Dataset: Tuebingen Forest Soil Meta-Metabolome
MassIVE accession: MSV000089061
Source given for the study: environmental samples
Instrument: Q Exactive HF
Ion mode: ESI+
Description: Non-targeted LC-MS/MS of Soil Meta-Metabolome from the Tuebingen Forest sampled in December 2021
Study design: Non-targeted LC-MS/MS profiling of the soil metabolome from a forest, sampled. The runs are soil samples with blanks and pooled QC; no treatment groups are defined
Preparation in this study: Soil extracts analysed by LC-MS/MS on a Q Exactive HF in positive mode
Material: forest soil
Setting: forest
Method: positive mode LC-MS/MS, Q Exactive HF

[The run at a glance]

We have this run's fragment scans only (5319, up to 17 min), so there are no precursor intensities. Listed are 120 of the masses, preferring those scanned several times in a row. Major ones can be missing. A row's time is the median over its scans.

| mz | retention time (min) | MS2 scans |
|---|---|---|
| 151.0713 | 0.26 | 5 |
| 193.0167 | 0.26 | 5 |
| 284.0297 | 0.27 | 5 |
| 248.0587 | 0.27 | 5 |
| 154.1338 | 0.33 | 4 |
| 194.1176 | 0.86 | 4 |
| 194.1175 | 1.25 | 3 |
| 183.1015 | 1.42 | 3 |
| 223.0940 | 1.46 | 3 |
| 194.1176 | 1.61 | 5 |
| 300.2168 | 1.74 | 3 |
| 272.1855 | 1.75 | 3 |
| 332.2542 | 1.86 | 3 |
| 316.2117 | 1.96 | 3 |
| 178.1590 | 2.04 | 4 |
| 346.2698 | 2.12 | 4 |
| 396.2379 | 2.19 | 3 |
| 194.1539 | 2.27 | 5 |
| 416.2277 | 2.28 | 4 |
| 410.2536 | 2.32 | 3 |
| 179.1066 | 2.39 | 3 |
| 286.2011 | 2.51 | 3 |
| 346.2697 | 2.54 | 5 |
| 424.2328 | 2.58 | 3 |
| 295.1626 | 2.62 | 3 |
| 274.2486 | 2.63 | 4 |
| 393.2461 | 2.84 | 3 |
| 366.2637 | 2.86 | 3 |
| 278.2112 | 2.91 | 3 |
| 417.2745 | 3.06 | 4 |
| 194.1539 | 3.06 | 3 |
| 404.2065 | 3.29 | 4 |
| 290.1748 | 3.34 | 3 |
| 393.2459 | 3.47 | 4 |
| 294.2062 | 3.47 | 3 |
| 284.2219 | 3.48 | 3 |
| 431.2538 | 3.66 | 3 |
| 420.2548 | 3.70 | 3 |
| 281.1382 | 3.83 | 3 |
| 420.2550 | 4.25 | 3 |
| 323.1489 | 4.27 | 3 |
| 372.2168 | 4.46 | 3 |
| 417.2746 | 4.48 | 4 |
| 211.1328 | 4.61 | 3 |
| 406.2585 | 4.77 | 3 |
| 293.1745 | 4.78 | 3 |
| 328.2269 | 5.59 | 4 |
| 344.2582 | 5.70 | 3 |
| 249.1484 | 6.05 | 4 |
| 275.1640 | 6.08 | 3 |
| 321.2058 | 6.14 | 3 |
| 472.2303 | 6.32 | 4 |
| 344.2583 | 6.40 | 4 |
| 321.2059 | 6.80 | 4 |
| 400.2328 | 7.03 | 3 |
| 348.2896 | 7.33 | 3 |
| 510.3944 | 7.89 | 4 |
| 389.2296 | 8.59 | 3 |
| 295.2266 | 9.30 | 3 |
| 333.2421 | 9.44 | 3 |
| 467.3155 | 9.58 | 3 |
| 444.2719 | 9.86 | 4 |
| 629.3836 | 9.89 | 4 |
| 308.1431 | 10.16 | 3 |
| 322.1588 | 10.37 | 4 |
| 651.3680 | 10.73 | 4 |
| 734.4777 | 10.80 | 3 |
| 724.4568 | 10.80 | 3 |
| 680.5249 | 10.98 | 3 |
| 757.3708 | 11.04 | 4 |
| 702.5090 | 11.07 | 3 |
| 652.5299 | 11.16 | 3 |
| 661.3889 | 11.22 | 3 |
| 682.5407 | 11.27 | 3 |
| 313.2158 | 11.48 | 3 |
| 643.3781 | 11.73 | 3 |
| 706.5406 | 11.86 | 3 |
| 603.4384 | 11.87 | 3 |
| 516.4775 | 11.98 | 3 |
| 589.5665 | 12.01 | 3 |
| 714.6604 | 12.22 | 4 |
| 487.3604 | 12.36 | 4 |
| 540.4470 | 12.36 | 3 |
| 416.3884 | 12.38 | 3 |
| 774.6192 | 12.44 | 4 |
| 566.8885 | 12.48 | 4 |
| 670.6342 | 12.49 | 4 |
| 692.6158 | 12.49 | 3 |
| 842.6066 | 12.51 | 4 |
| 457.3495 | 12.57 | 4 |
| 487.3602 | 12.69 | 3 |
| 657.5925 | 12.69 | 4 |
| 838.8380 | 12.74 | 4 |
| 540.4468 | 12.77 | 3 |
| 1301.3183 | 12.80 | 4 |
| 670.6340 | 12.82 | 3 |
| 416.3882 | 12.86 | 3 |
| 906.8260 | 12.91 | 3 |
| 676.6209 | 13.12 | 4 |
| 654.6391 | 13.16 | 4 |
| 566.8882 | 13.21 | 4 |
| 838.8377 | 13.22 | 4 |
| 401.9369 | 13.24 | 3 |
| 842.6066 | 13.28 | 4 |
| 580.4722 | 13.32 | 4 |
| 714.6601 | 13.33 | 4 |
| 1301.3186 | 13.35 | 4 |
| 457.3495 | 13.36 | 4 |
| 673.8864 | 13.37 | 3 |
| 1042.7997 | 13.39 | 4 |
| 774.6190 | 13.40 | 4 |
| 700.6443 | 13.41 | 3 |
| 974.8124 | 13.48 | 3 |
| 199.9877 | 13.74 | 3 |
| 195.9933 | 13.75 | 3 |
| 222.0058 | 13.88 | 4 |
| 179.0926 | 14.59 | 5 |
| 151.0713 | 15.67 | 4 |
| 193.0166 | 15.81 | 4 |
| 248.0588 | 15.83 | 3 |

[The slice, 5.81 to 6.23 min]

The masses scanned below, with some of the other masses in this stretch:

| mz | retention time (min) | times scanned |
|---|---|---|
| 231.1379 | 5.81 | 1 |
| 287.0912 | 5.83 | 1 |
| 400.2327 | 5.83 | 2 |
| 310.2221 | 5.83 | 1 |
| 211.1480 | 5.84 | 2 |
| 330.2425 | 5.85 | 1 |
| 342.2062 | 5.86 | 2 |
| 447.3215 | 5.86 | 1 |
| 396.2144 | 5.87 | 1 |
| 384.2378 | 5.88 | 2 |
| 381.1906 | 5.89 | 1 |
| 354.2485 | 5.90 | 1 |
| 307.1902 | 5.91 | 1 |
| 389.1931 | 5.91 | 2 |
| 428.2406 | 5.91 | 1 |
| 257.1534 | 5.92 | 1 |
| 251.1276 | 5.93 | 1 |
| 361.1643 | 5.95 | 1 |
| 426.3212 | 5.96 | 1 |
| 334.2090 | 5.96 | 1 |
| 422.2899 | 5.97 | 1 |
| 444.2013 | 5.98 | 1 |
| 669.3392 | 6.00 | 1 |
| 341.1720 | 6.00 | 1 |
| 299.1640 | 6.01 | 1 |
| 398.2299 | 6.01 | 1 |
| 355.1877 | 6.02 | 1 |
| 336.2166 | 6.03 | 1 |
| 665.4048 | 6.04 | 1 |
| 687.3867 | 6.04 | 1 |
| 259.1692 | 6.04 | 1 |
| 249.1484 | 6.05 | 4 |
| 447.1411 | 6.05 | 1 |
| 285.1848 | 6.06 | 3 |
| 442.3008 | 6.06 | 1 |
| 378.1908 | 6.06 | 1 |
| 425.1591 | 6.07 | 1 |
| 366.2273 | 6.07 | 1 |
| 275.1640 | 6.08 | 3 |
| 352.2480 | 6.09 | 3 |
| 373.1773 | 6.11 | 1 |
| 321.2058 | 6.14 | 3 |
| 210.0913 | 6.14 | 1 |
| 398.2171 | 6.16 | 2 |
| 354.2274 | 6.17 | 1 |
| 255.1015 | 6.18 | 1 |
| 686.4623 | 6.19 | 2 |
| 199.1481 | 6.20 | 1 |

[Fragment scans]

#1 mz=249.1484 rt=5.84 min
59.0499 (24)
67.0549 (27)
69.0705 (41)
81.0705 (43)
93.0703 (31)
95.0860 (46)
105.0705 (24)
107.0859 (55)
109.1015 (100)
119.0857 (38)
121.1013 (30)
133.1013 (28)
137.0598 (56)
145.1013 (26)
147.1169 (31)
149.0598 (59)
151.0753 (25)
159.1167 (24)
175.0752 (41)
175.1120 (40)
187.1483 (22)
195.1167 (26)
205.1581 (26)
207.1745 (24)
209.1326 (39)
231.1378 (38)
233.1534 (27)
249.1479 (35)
Ion C15H21O3+, likely [M+H]+ of C15H20O3; structure open. Estimated probability 1.00.
Assigned peaks:
- 59.0499 = C3H7O+
- 67.0549 = C5H7+
- 69.0705 = C5H9+
- 81.0705 = C6H9+
- 93.0703 = C7H9+
- 95.0860 = C7H11+
- 105.0705 = C8H9+
- 107.0859 = C8H11+
- 109.1015 = C8H13+
- 119.0857 = C9H11+
- 137.0598 = C8H9O2+
- 149.0598 = C9H9O2+
- 151.0753 = C9H11O2+
- 175.0752 = C11H11O2+
- 175.1120 = C12H15O+
- 187.1483 = C14H19+
- 195.1167 = C15H15+
- 205.1581 = C14H21O+
- 231.1378 = C15H19O2+
- 249.1479 = C15H21O3+ precursor
Candidates for C15H20O3 [M+H]+, with the chance of each:
- Atractylenolide III, C=C1CCCC2(C)CC3(O)OC(=O)C(C)=C3CC12 0.30
- CC1=C2CC3C(C)(O)CCCC3(C)C=C2OC1=O 0.07
- none of these 0.63

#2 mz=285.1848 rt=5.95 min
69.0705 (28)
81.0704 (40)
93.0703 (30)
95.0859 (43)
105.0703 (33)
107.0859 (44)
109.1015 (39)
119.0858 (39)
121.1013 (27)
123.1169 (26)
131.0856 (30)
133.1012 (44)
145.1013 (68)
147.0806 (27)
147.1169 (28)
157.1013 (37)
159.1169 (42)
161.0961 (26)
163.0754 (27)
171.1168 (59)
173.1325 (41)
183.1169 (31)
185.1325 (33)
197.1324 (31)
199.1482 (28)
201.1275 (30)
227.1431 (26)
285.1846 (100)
The ion is C19H25O2+. Estimated probability 1.00.
Assigned peaks:
- 69.0705 = C5H9+
- 81.0704 = C6H9+
- 93.0703 = C7H9+
- 95.0859 = C7H11+
- 105.0703 = C8H9+
- 107.0859 = C8H11+
- 109.1015 = C8H13+
- 119.0858 = C9H11+
- 147.0806 = C10H11O+
- 157.1013 = C12H13+
- 161.0961 = C11H13O+
- 163.0754 = C10H11O2+
- 171.1168 = C13H15+
- 183.1169 = C14H15+
- 185.1325 = C14H17+
- 197.1324 = C15H17+
- 199.1482 = C15H19+
- 201.1275 = C14H17O+
- 227.1431 = C16H19O+
- 285.1846 = C19H25O2+ precursor

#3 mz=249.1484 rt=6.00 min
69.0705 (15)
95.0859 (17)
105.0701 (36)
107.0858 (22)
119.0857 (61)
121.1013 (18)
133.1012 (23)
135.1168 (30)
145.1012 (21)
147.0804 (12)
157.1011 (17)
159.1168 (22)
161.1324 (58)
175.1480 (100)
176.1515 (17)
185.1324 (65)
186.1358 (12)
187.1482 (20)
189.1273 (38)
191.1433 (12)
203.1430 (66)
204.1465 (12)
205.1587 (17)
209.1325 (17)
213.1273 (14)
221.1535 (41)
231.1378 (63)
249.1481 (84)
Ion C15H21O3+, likely [M+H]+ of C15H20O3; structure open. Estimated probability 0.73.
Assigned peaks:
- 69.0705 = C5H9+
- 95.0859 = C7H11+
- 105.0701 = C8H9+
- 107.0858 = C8H11+
- 119.0857 = C9H11+
- 147.0804 = C10H11O+
- 157.1011 = C12H13+
- 161.1324 = C12H17+
- 175.1480 = C13H19+
- 185.1324 = C14H17+
- 187.1482 = C14H19+
- 189.1273 = C13H17O+
- 191.1433 = C13H19O+
- 203.1430 = C14H19O+
- 205.1587 = C14H21O+
- 213.1273 = C15H17O+
- 221.1535 = C14H21O2+
- 231.1378 = C15H19O2+
- 249.1481 = C15H21O3+ precursor

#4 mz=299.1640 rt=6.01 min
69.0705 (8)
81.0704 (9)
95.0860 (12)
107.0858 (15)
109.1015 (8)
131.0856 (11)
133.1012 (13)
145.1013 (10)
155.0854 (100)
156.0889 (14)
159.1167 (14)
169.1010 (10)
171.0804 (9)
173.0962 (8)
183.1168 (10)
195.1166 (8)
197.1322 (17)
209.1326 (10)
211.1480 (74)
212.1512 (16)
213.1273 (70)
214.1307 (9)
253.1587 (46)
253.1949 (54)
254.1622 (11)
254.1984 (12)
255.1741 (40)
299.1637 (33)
The ion is C19H23O3+. May be an in-source fragment. Estimated probability 1.00.
Assigned peaks:
- 69.0705 = C5H9+
- 81.0704 = C6H9+
- 95.0860 = C7H11+
- 107.0858 = C8H11+
- 109.1015 = C8H13+
- 155.0854 = C12H11+
- 169.1010 = C13H13+
- 171.0804 = C12H11O+
- 173.0962 = C12H13O+
- 183.1168 = C14H15+
- 195.1166 = C15H15+
- 197.1322 = C15H17+
- 209.1326 = C16H17+
- 211.1480 = C16H19+
- 213.1273 = C15H17O+
- 253.1587 = C18H21O+
- 255.1741 = C18H23O+
- 299.1637 = C19H23O3+ precursor

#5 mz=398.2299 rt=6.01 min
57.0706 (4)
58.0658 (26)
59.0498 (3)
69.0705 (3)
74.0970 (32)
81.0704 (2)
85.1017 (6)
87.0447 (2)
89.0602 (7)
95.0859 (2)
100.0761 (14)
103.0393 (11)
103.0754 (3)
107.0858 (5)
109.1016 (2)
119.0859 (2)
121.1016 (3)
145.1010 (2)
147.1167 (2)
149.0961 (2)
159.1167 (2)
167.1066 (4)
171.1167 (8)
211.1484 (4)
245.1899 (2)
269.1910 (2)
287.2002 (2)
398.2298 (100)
The ion is C22H33NNaO4+. This ion alone may not settle the call. Estimated probability 0.95.
Assigned peaks:
- 57.0706 = C4H9+
- 58.0658 = C3H8N+
- 59.0498 = C3H7O+
- 69.0705 = C5H9+
- 74.0970 = C4H12N+
- 81.0704 = C6H9+
- 85.1017 = C6H13+
- 87.0447 = C4H7O2+
- 95.0859 = C7H11+
- 100.0761 = C5H10NO+
- 103.0393 = C4H7O3+
- 103.0754 = C5H11O2+
- 107.0858 = C8H11+
- 109.1016 = C8H13+
- 119.0859 = C9H11+
- 167.1066 = C10H15O2+
- 171.1167 = C13H15+
- 211.1484 = C16H19+
- 245.1899 = C17H25O+
- 269.1910 = C19H25O+
- 287.2002 = C19H27O2+
- 398.2298 = C22H33NNaO4+ precursor

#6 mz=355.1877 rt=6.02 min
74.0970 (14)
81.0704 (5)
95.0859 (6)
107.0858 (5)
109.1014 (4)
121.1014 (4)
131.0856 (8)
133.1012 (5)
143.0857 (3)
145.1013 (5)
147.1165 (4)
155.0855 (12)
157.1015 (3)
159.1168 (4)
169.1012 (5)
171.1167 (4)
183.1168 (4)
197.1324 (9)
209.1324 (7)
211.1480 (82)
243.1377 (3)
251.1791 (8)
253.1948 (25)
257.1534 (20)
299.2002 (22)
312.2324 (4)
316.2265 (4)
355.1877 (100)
Ion C20H28NaO4+, likely [M+Na]+ of C20H28O4; structure open. Estimated probability 0.96.
Assigned peaks:
- 81.0704 = C6H9+
- 95.0859 = C7H11+
- 107.0858 = C8H11+
- 109.1014 = C8H13+
- 155.0855 = C12H11+
- 169.1012 = C13H13+
- 171.1167 = C13H15+
- 183.1168 = C14H15+
- 197.1324 = C15H17+
- 209.1324 = C16H17+
- 211.1480 = C16H19+
- 251.1791 = C19H23+
- 253.1948 = C19H25+
- 257.1534 = C17H21O2+
- 355.1877 = C20H28NaO4+ precursor

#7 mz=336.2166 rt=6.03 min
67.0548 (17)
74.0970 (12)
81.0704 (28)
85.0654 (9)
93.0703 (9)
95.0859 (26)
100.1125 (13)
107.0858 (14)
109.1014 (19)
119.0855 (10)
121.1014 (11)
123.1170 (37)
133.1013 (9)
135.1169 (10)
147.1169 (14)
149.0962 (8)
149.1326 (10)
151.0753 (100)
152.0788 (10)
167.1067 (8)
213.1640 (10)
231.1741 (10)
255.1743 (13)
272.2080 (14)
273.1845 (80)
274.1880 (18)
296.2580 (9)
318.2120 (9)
Ion C19H30NO4+, likely [M+NH4]+ of C19H26O4; structure open. Estimated probability 0.92.
Assigned peaks:
- 67.0548 = C5H7+
- 81.0704 = C6H9+
- 85.0654 = C5H9O+
- 93.0703 = C7H9+
- 95.0859 = C7H11+
- 107.0858 = C8H11+
- 109.1014 = C8H13+
- 119.0855 = C9H11+
- 149.1326 = C11H17+
- 151.0753 = C9H11O2+
- 167.1067 = C10H15O2+
- 213.1640 = C16H21+
- 231.1741 = C16H23O+
- 255.1743 = C18H23O+
- 273.1845 = C18H25O2+
Candidates for C19H26O4 [M+NH4]+, with the chance of each:
- CC1(C(=O)O)CCCC2(C)C3CCC(=CC(=O)O)C=C3CCC12 (in silico) 0.08
- COc1cc2c(cc1CO)CCC1C(C)(C(=O)O)CCCC21C 0.05
- CC1(C(=O)O)CCCC2(C)C1CC(=O)C13CC(=O)C(CCC12)C3 0.05
- none of these 0.82

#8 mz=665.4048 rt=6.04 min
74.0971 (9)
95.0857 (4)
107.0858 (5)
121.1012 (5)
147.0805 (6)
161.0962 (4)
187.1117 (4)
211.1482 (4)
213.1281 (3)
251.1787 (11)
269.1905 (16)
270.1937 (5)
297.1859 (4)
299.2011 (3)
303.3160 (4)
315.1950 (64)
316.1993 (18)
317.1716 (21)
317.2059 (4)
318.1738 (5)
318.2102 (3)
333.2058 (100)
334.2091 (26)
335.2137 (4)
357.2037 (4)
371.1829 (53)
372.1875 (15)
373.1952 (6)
Elutes with scan 6, and together they fit one molecule, C20H28O4, as [M+Na]+ there and [2M+H]+ here. The ion is then C40H57O8+.
Assigned peaks:
- 95.0857 = C7H11+
- 107.0858 = C8H11+
- 147.0805 = C10H11O+
- 161.0962 = C11H13O+
- 269.1905 = C19H25O+
- 315.1950 = C20H27O3+
- 333.2058 = C20H29O4+

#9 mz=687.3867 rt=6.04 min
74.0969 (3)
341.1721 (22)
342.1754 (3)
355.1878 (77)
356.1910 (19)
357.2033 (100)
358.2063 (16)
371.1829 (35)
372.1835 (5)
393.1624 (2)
Elutes with scan 6, and together they fit one molecule, C20H28O4, as [M+Na]+ there and [2M+Na]+ here. So this ion is probably C40H56NaO8+.
Assigned peaks:
- 341.1721 = C19H26NaO4+
- 355.1878 = C20H28NaO4+
- 357.2033 = C20H30NaO4+
- 371.1829 = C20H28NaO5+

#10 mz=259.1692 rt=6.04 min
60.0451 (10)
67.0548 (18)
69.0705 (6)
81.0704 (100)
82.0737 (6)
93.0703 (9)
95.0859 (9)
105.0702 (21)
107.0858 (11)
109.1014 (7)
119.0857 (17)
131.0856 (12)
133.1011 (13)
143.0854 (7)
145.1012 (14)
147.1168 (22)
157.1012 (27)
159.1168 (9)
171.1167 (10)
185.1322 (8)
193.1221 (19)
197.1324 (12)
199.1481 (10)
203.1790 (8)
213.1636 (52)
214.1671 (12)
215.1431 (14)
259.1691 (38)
The ion is C17H23O2+. Estimated probability 1.00.
Assigned peaks:
- 67.0548 = C5H7+
- 69.0705 = C5H9+
- 81.0704 = C6H9+
- 93.0703 = C7H9+
- 95.0859 = C7H11+
- 105.0702 = C8H9+
- 107.0858 = C8H11+
- 109.1014 = C8H13+
- 119.0857 = C9H11+
- 143.0854 = C11H11+
- 157.1012 = C12H13+
- 171.1167 = C13H15+
- 185.1322 = C14H17+
- 193.1221 = C12H17O2+
- 197.1324 = C15H17+
- 199.1481 = C15H19+
- 203.1790 = C15H23+
- 213.1636 = C16H21+
- 215.1431 = C15H19O+
- 259.1691 = C17H23O2+ precursor

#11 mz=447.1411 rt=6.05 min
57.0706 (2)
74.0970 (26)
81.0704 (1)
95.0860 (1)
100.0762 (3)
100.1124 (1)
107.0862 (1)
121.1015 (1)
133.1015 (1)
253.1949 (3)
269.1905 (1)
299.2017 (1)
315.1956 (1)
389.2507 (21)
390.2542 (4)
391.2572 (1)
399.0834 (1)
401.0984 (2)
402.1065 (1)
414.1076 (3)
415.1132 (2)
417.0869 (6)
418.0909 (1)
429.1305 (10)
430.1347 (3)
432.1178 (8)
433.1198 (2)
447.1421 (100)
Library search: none. Formula: undetermined. Losses from the precursor: H2O to 429.1305. Fragments with one fitting formula: 100.0762 C5H10NO+, 74.0970 C4H12N+.

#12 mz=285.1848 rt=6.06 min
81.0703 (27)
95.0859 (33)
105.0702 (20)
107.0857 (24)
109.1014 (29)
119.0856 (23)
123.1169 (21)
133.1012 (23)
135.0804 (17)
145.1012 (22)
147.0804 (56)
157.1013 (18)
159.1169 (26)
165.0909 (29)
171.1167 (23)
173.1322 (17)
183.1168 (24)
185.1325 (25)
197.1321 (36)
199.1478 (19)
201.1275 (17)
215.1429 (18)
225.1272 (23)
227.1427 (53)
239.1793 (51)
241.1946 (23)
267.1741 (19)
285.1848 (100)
The ion is C19H25O2+. Estimated probability 1.00.
Assigned peaks:
- 81.0703 = C6H9+
- 95.0859 = C7H11+
- 105.0702 = C8H9+
- 107.0857 = C8H11+
- 109.1014 = C8H13+
- 119.0856 = C9H11+
- 135.0804 = C9H11O+
- 147.0804 = C10H11O+
- 157.1013 = C12H13+
- 165.0909 = C10H13O2+
- 171.1167 = C13H15+
- 183.1168 = C14H15+
- 185.1325 = C14H17+
- 197.1321 = C15H17+
- 199.1478 = C15H19+
- 201.1275 = C14H17O+
- 215.1429 = C15H19O+
- 225.1272 = C16H17O+
- 227.1427 = C16H19O+
- 239.1793 = C18H23+
- 241.1946 = C18H25+
- 267.1741 = C19H23O+
- 285.1848 = C19H25O2+ precursor

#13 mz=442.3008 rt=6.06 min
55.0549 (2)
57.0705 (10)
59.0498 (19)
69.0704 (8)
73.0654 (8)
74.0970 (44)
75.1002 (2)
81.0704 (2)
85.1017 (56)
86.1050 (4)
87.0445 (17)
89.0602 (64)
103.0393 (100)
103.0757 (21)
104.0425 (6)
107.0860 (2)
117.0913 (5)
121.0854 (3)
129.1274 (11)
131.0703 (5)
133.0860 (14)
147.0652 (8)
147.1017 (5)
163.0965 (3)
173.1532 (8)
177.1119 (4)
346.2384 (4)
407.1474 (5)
The ion is C20H44NO9+. Estimated probability 0.99.
Assigned peaks:
- 57.0705 = C4H9+
- 59.0498 = C3H7O+
- 69.0704 = C5H9+
- 73.0654 = C4H9O+
- 85.1017 = C6H13+
- 87.0445 = C4H7O2+
- 89.0602 = C4H9O2+
- 103.0393 = C4H7O3+
- 103.0757 = C5H11O2+
- 117.0913 = C6H13O2+
- 129.1274 = C8H17O+
- 131.0703 = C6H11O3+
- 147.0652 = C6H11O4+
- 147.1017 = C7H15O3+
- 173.1532 = C10H21O2+
- 177.1119 = C8H17O4+

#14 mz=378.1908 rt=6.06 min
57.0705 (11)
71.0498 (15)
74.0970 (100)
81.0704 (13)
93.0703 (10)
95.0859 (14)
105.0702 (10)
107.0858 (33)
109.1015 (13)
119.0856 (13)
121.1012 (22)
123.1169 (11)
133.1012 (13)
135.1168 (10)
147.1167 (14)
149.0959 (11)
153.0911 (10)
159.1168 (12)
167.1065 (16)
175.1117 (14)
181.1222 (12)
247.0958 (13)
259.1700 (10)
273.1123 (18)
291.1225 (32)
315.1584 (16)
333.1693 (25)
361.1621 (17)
The ion is C20H28NO6+. Estimated probability 0.95.
Assigned peaks:
- 57.0705 = C4H9+
- 71.0498 = C4H7O+
- 81.0704 = C6H9+
- 93.0703 = C7H9+
- 95.0859 = C7H11+
- 105.0702 = C8H9+
- 107.0858 = C8H11+
- 109.1015 = C8H13+
- 119.0856 = C9H11+
- 153.0911 = C9H13O2+
- 167.1065 = C10H15O2+
- 175.1117 = C12H15O+
- 181.1222 = C11H17O2+
- 259.1700 = C17H23O2+
- 273.1123 = C16H17O4+
- 291.1225 = C16H19O5+
- 333.1693 = C19H25O5+

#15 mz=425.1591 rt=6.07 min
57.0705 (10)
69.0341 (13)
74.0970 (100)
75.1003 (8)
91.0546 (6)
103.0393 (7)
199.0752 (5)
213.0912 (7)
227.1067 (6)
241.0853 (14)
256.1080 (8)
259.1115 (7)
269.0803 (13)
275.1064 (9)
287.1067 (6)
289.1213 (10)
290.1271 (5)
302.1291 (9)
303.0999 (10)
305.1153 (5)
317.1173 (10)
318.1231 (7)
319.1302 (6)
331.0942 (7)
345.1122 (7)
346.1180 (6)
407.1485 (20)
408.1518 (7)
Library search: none. Formula: undetermined. Losses from the precursor: H2O to 407.1485. Fragments with one fitting formula: 103.0393 C4H7O3+, 91.0546 C7H7+, 74.0970 C4H12N+.

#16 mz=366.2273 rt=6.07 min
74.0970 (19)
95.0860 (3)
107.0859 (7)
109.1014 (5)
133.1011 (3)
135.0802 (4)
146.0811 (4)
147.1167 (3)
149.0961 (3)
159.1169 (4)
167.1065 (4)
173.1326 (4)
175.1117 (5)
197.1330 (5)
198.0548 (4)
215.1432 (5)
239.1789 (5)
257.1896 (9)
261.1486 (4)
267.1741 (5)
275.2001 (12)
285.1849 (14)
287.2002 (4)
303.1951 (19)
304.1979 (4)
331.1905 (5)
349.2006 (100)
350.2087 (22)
The ion is C20H32NO5+. Estimated probability 1.00.
Assigned peaks:
- 107.0859 = C8H11+
- 109.1014 = C8H13+
- 175.1117 = C12H15O+
- 197.1330 = C15H17+
- 198.0548 = C12H8NO2+
- 215.1432 = C15H19O+
- 239.1789 = C18H23+
- 257.1896 = C18H25O+
- 261.1486 = C16H21O3+
- 267.1741 = C19H23O+
- 275.2001 = C18H27O2+
- 285.1849 = C19H25O2+
- 303.1951 = C19H27O3+
- 331.1905 = C20H27O4+
- 349.2006 = C20H29O5+
- 350.2087 = C20H30O5+•

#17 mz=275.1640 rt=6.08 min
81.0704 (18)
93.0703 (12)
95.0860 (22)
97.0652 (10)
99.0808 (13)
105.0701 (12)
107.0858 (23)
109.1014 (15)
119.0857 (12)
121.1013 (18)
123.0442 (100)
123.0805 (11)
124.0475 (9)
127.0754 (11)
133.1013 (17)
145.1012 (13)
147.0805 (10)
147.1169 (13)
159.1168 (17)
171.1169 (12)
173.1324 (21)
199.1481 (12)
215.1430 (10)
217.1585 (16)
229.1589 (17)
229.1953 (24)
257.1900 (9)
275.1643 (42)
The ion is C17H23O3+. Estimated probability 0.99.
Assigned peaks:
- 81.0704 = C6H9+
- 93.0703 = C7H9+
- 95.0860 = C7H11+
- 97.0652 = C6H9O+
- 99.0808 = C6H11O+
- 105.0701 = C8H9+
- 107.0858 = C8H11+
- 109.1014 = C8H13+
- 119.0857 = C9H11+
- 123.0442 = C7H7O2+
- 123.0805 = C8H11O+
- 127.0754 = C7H11O2+
- 147.0805 = C10H11O+
- 171.1169 = C13H15+
- 199.1481 = C15H19+
- 215.1430 = C15H19O+
- 217.1585 = C15H21O+
- 229.1589 = C16H21O+
- 275.1643 = C17H23O3+ precursor

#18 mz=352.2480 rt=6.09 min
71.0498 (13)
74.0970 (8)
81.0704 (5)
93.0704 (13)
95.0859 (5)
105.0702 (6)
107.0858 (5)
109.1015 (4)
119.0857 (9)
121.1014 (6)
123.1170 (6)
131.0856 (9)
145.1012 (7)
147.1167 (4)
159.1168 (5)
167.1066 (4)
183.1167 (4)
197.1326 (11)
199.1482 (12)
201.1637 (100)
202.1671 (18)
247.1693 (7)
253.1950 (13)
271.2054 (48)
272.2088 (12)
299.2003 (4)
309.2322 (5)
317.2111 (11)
Ion C20H34NO4+, likely [M+NH4]+ of C20H30O4; structure open. Estimated probability 0.99.
Assigned peaks:
- 71.0498 = C4H7O+
- 81.0704 = C6H9+
- 93.0704 = C7H9+
- 95.0859 = C7H11+
- 105.0702 = C8H9+
- 107.0858 = C8H11+
- 119.0857 = C9H11+
- 201.1637 = C15H21+
- 247.1693 = C16H23O2+
- 253.1950 = C19H25+
- 271.2054 = C19H27O+
- 317.2111 = C20H29O3+

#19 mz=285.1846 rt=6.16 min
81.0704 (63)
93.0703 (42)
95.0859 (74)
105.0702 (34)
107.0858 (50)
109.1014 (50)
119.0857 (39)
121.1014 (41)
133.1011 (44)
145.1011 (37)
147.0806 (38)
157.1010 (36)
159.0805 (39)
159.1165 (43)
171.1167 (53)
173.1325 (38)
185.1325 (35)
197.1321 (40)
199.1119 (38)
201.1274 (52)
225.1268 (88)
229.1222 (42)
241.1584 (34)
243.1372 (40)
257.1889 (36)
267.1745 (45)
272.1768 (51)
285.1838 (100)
The ion is C19H25O2+. Estimated probability 1.00.
Assigned peaks:
- 81.0704 = C6H9+
- 93.0703 = C7H9+
- 95.0859 = C7H11+
- 105.0702 = C8H9+
- 107.0858 = C8H11+
- 109.1014 = C8H13+
- 119.0857 = C9H11+
- 147.0806 = C10H11O+
- 157.1010 = C12H13+
- 159.0805 = C11H11O+
- 171.1167 = C13H15+
- 185.1325 = C14H17+
- 197.1321 = C15H17+
- 199.1119 = C14H15O+
- 201.1274 = C14H17O+
- 225.1268 = C16H17O+
- 229.1222 = C15H17O2+
- 241.1584 = C17H21O+
- 267.1745 = C19H23O+
- 272.1768 = C18H24O2+•
- 285.1838 = C19H25O2+ precursor

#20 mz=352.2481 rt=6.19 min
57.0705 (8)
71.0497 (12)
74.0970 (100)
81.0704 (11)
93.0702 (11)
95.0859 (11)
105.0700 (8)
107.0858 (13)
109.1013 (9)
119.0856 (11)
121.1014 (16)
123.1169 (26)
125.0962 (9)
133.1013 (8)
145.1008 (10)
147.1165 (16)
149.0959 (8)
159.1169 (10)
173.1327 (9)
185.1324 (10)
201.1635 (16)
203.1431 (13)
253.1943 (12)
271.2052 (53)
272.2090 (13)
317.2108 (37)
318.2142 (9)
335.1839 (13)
The ion is C20H34NO4+. Estimated probability 1.00.
Assigned peaks:
- 57.0705 = C4H9+
- 71.0497 = C4H7O+
- 81.0704 = C6H9+
- 93.0702 = C7H9+
- 95.0859 = C7H11+
- 105.0700 = C8H9+
- 107.0858 = C8H11+
- 109.1013 = C8H13+
- 119.0856 = C9H11+
- 125.0962 = C8H13O+
- 185.1324 = C14H17+
- 201.1635 = C15H21+
- 203.1431 = C14H19O+
- 271.2052 = C19H27O+
- 317.2108 = C20H29O3+

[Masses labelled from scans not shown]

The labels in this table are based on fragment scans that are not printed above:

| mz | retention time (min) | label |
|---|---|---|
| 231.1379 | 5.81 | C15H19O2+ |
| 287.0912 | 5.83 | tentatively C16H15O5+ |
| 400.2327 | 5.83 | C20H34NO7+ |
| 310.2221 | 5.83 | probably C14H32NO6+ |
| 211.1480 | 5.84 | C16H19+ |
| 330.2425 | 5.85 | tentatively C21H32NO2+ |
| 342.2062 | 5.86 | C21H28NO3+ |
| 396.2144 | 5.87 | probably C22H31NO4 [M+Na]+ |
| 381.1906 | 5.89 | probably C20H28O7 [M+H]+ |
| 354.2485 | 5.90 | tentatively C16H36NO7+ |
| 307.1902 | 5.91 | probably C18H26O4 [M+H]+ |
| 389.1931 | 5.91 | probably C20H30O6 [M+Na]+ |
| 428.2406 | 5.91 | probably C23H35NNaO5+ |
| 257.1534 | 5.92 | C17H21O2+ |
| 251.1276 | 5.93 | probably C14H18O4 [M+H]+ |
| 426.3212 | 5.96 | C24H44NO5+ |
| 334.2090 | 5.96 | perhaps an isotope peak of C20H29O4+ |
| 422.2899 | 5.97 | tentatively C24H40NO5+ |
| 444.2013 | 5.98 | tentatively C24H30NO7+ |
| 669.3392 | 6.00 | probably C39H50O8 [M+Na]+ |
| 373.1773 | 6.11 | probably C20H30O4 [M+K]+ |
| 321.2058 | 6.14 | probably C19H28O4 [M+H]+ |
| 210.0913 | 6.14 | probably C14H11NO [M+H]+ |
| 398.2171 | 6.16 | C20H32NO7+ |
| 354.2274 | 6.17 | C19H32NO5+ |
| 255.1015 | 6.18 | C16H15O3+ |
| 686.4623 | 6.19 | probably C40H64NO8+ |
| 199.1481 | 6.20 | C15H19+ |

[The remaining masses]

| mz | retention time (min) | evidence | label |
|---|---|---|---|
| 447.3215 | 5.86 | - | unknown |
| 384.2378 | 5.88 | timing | probably [M+NH4]+ of the molecule that gives 389.1931 (C20H30O6) |
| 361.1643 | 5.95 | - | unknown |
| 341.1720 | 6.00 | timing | probably [M+Na]+ of the molecule that gives 336.2166 (C19H26O4) |
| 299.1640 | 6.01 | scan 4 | C19H23O3+ |
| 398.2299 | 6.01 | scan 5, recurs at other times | probably C22H33NNaO4+ (perhaps background, or a peak's tail) |
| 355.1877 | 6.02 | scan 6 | probably C20H28O4 [M+Na]+ |
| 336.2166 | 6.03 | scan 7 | probably C19H26O4 [M+NH4]+ |
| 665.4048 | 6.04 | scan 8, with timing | probably [2M+H]+ of the molecule that gives 355.1877 (C20H28O4) |
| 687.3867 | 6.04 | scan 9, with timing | probably [2M+Na]+ of the molecule that gives 355.1877 (C20H28O4) |
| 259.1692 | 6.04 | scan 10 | C17H23O2+ |
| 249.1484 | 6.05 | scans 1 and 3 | probably C15H20O3 [M+H]+ |
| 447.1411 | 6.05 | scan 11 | unknown |
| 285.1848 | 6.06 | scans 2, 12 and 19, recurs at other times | C19H25O2+ (perhaps background, or a peak's tail) |
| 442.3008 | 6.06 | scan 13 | C20H44NO9+ |
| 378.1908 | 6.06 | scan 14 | C20H28NO6+ |
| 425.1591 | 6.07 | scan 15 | unknown |
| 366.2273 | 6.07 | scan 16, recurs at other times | C20H32NO5+ (perhaps background, or a peak's tail) |
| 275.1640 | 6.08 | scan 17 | C17H23O3+ |
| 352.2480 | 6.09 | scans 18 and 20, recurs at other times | probably C20H30O4 [M+NH4]+ (perhaps background, or a peak's tail) |

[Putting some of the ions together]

- At 5.91 min, 2 masses probably come from one molecule, C20H30O6: 389.1931 [M+Na]+ and 384.2378 [M+NH4]+.
- At 6.02 min, 3 masses probably come from one molecule, C20H28O4: 355.1877 [M+Na]+, 665.4048 [2M+H]+ and 687.3867 [2M+Na]+.
- At 6.03 min, 2 masses probably come from one molecule, C19H26O4: 336.2166 [M+NH4]+ and 341.1720 [M+Na]+.